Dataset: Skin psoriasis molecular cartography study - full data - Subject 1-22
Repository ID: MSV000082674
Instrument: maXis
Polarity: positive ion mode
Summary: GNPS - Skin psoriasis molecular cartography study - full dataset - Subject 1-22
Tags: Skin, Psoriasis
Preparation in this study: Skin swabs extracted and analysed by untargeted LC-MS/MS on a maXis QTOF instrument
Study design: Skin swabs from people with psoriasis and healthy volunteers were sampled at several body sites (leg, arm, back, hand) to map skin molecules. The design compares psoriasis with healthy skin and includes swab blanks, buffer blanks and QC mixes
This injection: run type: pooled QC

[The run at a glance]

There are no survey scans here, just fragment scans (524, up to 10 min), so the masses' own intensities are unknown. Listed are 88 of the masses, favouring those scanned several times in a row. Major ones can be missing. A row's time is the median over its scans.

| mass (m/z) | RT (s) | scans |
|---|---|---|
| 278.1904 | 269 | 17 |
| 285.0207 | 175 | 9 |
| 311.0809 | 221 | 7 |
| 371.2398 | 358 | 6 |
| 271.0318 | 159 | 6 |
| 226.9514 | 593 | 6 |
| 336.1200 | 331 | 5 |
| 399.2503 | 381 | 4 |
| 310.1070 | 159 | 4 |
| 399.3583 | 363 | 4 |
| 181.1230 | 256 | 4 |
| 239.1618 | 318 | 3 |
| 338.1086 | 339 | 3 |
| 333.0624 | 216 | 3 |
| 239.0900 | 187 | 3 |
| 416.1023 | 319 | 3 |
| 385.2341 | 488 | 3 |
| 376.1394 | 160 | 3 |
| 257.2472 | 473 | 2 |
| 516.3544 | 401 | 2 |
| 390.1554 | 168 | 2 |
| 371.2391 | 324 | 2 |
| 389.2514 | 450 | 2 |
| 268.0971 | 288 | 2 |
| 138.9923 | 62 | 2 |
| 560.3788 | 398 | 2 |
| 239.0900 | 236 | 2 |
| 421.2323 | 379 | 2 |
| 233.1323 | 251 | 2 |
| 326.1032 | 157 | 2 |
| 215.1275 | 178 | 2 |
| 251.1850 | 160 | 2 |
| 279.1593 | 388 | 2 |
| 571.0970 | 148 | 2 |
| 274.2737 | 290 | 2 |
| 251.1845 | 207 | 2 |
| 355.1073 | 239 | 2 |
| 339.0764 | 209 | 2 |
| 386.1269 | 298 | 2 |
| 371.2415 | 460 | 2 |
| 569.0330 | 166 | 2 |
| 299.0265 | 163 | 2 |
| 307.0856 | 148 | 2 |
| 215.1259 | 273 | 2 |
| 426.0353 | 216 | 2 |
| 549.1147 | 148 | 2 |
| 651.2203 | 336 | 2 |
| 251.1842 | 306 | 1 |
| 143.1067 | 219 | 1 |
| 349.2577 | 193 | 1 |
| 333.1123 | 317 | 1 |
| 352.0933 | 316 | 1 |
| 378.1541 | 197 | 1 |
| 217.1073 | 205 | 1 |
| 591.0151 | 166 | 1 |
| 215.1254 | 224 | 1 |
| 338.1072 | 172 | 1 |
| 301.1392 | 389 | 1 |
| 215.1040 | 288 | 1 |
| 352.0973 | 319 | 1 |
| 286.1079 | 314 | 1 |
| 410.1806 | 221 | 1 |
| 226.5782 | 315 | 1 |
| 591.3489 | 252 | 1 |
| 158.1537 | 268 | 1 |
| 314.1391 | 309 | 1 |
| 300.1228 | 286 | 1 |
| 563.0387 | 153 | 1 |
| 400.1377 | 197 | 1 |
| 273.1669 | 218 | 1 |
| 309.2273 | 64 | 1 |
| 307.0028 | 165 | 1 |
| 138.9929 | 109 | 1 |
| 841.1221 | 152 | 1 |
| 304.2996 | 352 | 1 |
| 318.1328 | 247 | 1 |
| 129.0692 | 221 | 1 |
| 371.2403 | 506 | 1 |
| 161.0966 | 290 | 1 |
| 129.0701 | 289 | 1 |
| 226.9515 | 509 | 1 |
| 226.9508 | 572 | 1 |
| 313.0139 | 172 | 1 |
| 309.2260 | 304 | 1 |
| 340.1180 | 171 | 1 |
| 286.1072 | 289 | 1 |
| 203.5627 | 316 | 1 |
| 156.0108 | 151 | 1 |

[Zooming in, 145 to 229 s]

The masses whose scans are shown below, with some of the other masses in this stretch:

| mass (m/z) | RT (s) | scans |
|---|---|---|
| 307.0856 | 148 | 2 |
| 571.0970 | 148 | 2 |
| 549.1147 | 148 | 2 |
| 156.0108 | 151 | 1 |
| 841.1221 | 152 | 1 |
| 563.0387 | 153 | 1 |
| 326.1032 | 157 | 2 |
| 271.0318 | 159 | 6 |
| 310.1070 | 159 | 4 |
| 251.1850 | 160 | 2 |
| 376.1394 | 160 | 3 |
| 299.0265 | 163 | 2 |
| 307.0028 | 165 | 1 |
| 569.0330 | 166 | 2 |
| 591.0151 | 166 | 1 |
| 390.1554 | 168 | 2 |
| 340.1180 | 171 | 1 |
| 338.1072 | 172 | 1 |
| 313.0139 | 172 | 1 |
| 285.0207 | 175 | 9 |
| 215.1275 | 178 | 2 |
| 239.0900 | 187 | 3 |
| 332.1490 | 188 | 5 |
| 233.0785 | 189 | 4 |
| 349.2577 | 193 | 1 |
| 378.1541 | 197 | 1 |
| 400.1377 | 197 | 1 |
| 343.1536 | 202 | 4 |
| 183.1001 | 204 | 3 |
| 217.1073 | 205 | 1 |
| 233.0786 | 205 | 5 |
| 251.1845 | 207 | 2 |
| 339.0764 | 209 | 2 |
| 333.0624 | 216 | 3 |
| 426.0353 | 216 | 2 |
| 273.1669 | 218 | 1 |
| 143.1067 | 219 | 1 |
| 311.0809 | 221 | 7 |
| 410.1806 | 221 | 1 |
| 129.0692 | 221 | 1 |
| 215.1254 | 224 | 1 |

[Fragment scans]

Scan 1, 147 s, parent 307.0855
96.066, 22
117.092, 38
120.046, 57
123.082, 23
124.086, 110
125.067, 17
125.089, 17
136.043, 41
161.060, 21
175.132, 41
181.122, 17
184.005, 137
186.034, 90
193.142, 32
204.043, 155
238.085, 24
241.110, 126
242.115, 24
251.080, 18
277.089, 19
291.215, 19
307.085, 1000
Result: [M+H]+ of C13H14N4O3S; a weak lead is Cc1cc(C)nc(NS(=O)(=O)c2ccc(NC=O)cc2)n1 or something close to it. Class: Benzene and substituted derivatives.
Annotated peaks: 124.086: C6H10N3+ | 136.043: C4H10NO2S+ | 161.060: C10H9O2+ | 186.034: C6H8N3O2S+ | 204.043: C6H10N3O3S+ | 238.085: C13H10N4O+• | 241.110: C13H13N4O+ | 307.085: precursor
Chance of each structure for C13H14N4O3S [M+H]+: Cc1cc(C)nc(NS(=O)(=O)c2ccc(NC=O)cc2)n1 (0.41) | formylsulfamethin, Cc1cc(NS(=O)(=O)c2ccc(NC=O)cc2)nc(C)n1 (0.22) | C=Nc1ccc(S(=O)(=O)Nc2nc(C)cc(C)n2)cc1O (in silico) (0.03) | none of these (0.34)

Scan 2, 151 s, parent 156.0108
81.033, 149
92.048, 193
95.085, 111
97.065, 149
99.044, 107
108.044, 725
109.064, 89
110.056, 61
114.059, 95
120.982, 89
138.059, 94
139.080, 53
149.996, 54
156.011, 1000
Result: Best ion formula, uncertain: C6H6NO2S+. This spectrum alone may not be enough to confirm it.

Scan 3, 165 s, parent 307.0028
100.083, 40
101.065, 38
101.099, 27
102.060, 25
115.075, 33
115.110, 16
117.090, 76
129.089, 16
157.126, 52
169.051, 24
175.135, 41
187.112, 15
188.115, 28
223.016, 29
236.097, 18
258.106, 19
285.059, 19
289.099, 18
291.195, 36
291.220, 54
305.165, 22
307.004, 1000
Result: The ion is C10H9ClN4NaO2S+. Another ion of the same compound would help confirm this.

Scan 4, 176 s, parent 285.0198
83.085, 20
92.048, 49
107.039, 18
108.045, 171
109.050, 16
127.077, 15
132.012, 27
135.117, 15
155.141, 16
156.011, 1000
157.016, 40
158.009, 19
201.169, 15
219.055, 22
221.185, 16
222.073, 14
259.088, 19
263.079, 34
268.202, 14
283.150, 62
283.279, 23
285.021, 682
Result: Tentatively Sulfachloropyridazine, Nc1ccc(S(=O)(=O)Nc2ccc(Cl)nn2)cc1 (C10H9ClN4O2S, [M+H]+). Class: Benzene and substituted derivatives. This scan alone may not settle the call.
Annotated peaks: 108.045: C6H6NO+ | 156.011: C6H6NO2S+ | 285.021: precursor
Chance of each structure for C10H9ClN4O2S [M+H]+: Sulfachloropyridazine, Nc1ccc(S(=O)(=O)Nc2ccc(Cl)nn2)cc1 (0.54) | Sulfaclozine, Nc1ccc(S(=O)(=O)Nc2cncc(Cl)n2)cc1 (0.30) | none of these (0.16)

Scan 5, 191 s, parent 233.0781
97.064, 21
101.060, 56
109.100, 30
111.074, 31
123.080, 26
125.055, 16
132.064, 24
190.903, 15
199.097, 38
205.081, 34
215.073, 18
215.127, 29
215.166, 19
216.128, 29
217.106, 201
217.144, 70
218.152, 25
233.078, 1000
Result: Best ion formula, uncertain: C11H14NaO4+. This scan alone may not settle the call.

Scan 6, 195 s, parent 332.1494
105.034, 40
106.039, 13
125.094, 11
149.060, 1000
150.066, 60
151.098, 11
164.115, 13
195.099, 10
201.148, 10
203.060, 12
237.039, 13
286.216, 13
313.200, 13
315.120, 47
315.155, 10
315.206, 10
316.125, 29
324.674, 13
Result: Ion C18H22NO5+, likely [M+NH4]+ of C18H18O5; structure open. This scan alone may not settle the call.
Annotated peaks: 105.034: C7H5O+ | 149.060: C9H9O2+
Chance of each structure for C18H18O5 [M+NH4]+: Diethylene glycol dibenzoate, O=C(OCCOCCOC(=O)c1ccccc1)c1ccccc1 (0.32) | none of these (0.68)

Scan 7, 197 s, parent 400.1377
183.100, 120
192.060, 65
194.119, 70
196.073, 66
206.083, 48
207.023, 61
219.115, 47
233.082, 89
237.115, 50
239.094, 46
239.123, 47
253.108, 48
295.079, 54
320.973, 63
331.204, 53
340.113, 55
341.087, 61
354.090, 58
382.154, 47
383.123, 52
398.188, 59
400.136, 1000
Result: Best ion formula, uncertain: C19H23NNaO7+. Another ion of the same compound would help confirm this.

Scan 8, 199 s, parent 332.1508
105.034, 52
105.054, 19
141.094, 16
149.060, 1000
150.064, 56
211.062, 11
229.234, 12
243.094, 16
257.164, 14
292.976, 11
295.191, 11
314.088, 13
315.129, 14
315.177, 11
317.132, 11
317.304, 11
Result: Best ion formula, uncertain: C18H22NO5+. This scan alone may not settle the call.
Annotated peaks: 105.034: C7H5O+ | 149.060: C9H9O2+
Chance of each structure for C18H18O5 [M+NH4]+: Diethylene glycol dibenzoate, O=C(OCCOCCOC(=O)c1ccccc1)c1ccccc1 (0.29) | none of these (0.71)

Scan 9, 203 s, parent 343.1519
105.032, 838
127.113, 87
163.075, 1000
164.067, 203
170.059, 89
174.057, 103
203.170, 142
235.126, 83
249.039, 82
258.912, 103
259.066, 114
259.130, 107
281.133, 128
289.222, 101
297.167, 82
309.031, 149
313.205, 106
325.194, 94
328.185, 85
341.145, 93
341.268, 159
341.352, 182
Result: [M+H]+ of C20H22O5; a weak lead is Di(propylene glycol) dibenzoate, CC(COCC(C)OC(=O)c1ccccc1)OC(=O)c1ccccc1 or something close to it.
Annotated peaks: 105.032: C7H5O+ | 163.075: C10H11O2+
Chance of each structure for C20H22O5 [M+H]+: Di(propylene glycol) dibenzoate, CC(COCC(C)OC(=O)c1ccccc1)OC(=O)c1ccccc1 (0.43) | 2-(2-benzoyloxypropoxy)propyl benzoate, CC(COC(=O)c1ccccc1)OCC(C)OC(=O)c1ccccc1 (0.09) | 3-(3-benzoyloxypropoxy)propyl benzoate, O=C(OCCCOCCCOC(=O)c1ccccc1)c1ccccc1 (0.04) | none of these (0.44)

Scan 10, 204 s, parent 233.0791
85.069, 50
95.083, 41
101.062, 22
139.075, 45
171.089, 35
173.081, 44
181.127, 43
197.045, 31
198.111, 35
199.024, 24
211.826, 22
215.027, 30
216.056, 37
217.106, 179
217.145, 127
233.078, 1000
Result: Best ion formula, uncertain: C11H14NaO4+. This scan alone may not settle the call.

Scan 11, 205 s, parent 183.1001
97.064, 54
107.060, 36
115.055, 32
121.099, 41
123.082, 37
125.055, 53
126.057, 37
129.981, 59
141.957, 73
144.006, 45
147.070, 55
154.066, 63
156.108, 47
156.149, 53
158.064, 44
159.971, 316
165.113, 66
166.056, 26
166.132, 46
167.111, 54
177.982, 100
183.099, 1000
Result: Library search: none. Formula: undetermined. Small ions: 107.060 C6H7N2+.

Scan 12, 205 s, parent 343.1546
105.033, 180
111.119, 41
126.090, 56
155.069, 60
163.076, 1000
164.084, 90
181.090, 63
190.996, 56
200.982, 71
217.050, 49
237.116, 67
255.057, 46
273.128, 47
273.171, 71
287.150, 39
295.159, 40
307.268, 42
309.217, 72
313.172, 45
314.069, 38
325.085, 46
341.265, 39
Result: Tentatively Di(propylene glycol) dibenzoate, CC(COCC(C)OC(=O)c1ccccc1)OC(=O)c1ccccc1 (C20H22O5, [M+H]+).
Annotated peaks: 105.033: C7H5O+ | 163.076: C10H11O2+ | 217.050: C12H9O4+
Chance of each structure for C20H22O5 [M+H]+: Di(propylene glycol) dibenzoate, CC(COCC(C)OC(=O)c1ccccc1)OC(=O)c1ccccc1 (0.52) | 2-(2-benzoyloxypropoxy)propyl benzoate, CC(COC(=O)c1ccccc1)OCC(C)OC(=O)c1ccccc1 (0.08) | 3-(3-benzoyloxypropoxy)propyl benzoate, O=C(OCCCOCCCOC(=O)c1ccccc1)c1ccccc1 (0.06) | none of these (0.34)

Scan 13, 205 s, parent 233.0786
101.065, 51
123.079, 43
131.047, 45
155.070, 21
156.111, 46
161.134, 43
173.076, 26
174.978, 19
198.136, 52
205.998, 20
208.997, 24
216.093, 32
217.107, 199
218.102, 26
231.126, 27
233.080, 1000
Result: Best ion formula, uncertain: C11H14NaO4+. This scan alone may not settle the call.

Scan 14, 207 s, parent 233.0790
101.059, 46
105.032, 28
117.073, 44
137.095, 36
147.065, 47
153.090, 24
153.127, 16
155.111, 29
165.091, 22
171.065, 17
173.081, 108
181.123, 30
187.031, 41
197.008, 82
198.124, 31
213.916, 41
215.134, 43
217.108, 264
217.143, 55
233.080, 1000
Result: Best ion formula, uncertain: C11H14NaO4+. This scan alone may not settle the call.

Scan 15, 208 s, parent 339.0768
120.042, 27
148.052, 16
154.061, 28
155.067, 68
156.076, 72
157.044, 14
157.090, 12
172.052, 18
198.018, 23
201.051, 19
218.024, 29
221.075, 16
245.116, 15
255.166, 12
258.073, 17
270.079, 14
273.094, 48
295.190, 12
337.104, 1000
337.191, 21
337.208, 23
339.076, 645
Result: Ion C13H15N4O5S+, likely [M+H]+ of C13H14N4O5S; structure open. Some main peaks are unassigned, so the spectrum may be mixed.

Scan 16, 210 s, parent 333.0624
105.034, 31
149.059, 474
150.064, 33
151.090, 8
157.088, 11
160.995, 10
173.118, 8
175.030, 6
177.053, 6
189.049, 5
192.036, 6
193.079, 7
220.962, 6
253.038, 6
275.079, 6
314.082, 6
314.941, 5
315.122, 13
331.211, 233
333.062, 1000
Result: [M+Na]+ of C12H14N4O4S, probably Sulfadimethoxine, COc1cc(NS(=O)(=O)c2ccc(N)cc2)nc(OC)n1. Class: Benzene and substituted derivatives. Another ion of the same compound would help confirm this.
Annotated peaks: 105.034: C7H5O+ | 149.059: C9H9O2+ | 333.062: precursor

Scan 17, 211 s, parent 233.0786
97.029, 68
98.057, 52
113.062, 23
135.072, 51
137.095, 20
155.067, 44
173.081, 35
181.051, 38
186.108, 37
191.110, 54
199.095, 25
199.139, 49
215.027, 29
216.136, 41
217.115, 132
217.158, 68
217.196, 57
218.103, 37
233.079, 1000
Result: Best ion formula, uncertain: C11H14NaO4+. This scan alone may not settle the call.

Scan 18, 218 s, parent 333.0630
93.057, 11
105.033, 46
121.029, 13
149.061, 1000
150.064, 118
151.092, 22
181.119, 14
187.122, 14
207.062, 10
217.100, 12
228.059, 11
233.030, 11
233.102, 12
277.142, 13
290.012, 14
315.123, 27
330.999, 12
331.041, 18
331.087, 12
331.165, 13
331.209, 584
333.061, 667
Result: [M+Na]+ of C12H14N4O4S; probably Sulfadimethoxine, COc1cc(NS(=O)(=O)c2ccc(N)cc2)nc(OC)n1 or a near isomer. Another ion of the same compound would help confirm this.
Annotated peaks: 105.033: C7H5O+ | 149.061: C9H9O2+ | 333.061: precursor

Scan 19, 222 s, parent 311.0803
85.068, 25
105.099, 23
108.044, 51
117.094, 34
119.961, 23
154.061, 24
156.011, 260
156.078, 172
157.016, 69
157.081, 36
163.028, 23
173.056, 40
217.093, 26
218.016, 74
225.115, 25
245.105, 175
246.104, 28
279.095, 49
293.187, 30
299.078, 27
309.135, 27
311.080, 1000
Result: Comes out with scan 16, and the two masses fit one molecule, C12H14N4O4S, as [M+Na]+ there and [M+H]+ here. From this scan alone: [M+H]+ of C12H14N4O4S; a weak lead is sulphamoprine, COc1cc(OC)nc(NS(=O)(=O)c2ccc(N)cc2)n1 or something close to it. Class: Benzene and substituted derivatives.
Annotated peaks: 108.044: C6H6NO+ | 154.061: C6H8N3O2+ | 156.011: C6H6NO2S+ | 173.056: C6H9N2O4+ | 311.080: precursor

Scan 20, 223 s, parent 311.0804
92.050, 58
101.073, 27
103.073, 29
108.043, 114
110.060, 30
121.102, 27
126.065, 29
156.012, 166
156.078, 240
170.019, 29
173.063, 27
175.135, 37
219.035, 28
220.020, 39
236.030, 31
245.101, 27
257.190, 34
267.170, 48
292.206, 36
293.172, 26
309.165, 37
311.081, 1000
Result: This mass peaks at the same time as that of scan 16, and together they fit one molecule, C12H14N4O4S, as [M+Na]+ there and [M+H]+ here. Tentatively Sulfadimethoxine, COc1cc(NS(=O)(=O)c2ccc(N)cc2)nc(OC)n1 (C12H14N4O4S, [M+H]+). Class: Benzene and substituted derivatives.
Annotated peaks: 92.050: C6H6N+ | 108.043: C6H6NO+ | 110.060: C6H8NO+ | 121.102: C9H13+ | 126.065: C5H8N3O+ | 156.012: C6H6NO2S+ | 170.019: C5H4N3O4+ | 173.063: C8H13O2S+ | 219.035: C11H9NO2S+• | 245.101: C12H13N4O2+ | 311.081: precursor
Chance of each structure for C12H14N4O4S [M+H]+: Sulfadimethoxine, COc1cc(NS(=O)(=O)c2ccc(N)cc2)nc(OC)n1 (0.58) | Sulfadoxine, COc1ncnc(NS(=O)(=O)c2ccc(N)cc2)c1OC (0.23) | sulphamoprine, COc1cc(OC)nc(NS(=O)(=O)c2ccc(N)cc2)n1 (0.04) | COc1cc(NS(=O)(=O)c2ccc(N)cc2)nc(CO)n1 (in silico) (0.03) | none of these (0.12)

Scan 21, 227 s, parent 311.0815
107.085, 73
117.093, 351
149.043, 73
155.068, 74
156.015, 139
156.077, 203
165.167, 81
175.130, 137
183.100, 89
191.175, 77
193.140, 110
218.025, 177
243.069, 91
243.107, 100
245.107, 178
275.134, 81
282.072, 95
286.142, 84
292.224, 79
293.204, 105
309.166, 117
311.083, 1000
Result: This mass peaks at the same time as that of scan 16, and the two masses fit one molecule, C12H14N4O4S, as [M+Na]+ there and [M+H]+ here. That would make the ion C12H15N4O4S+.

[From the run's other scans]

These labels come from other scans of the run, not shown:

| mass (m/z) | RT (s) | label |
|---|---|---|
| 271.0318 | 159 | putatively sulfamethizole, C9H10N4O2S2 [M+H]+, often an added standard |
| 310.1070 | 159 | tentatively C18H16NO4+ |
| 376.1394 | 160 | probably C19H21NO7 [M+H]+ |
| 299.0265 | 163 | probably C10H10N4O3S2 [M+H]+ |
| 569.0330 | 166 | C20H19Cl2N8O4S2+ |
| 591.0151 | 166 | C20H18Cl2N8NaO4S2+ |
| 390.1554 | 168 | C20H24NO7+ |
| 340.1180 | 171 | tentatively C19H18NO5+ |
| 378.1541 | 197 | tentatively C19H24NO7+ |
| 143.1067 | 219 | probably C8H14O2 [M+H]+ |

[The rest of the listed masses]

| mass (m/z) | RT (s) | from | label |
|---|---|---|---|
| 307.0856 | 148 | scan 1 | tentatively Cc1cc(C)nc(NS(=O)(=O)c2ccc(NC=O)cc2)n1 or an isomer, C13H14N4O3S [M+H]+ |
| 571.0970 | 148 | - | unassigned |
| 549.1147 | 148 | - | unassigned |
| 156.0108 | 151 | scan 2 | tentatively C6H6NO2S+ |
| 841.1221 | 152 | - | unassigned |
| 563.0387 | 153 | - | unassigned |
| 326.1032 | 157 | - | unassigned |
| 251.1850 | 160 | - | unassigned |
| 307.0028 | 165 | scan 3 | probably C10H9ClN4NaO2S+ |
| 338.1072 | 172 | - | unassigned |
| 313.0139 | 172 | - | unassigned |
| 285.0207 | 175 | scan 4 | tentatively Sulfachloropyridazine, C10H9ClN4O2S [M+H]+, often an added standard |
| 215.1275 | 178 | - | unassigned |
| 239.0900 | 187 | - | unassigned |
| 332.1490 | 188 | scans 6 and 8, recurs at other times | probably C18H18O5 [M+NH4]+ (perhaps background, or a peak's tail) |
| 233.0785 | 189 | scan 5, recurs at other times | tentatively C11H14NaO4+ (perhaps background, or a peak's tail) |
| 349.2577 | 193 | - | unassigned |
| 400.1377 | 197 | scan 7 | tentatively C19H23NNaO7+ |
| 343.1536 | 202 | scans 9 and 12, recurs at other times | tentatively Di(propylene glycol) dibenzoate or an isomer, C20H22O5 [M+H]+, usually a lab contaminant (perhaps background, or a peak's tail) |
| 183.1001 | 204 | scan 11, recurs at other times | unassigned (perhaps background, or a peak's tail) |
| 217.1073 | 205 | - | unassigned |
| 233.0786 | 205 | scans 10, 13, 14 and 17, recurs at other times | tentatively C11H14NaO4+ (perhaps background, or a peak's tail) |
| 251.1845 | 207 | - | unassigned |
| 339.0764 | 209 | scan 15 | probably C13H14N4O5S [M+H]+ (the spectrum may be mixed) |
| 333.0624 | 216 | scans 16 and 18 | likely Sulfadimethoxine, C12H14N4O4S [M+Na]+, often an added standard |
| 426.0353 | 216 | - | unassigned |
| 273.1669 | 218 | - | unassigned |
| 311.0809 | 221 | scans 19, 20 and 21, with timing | tentatively sulphamoprine or an isomer, C12H14N4O4S [M+H]+, though it may just be [M+H]+ of the molecule that gives 333.0624 (likely Sulfadimethoxine), often an added standard |
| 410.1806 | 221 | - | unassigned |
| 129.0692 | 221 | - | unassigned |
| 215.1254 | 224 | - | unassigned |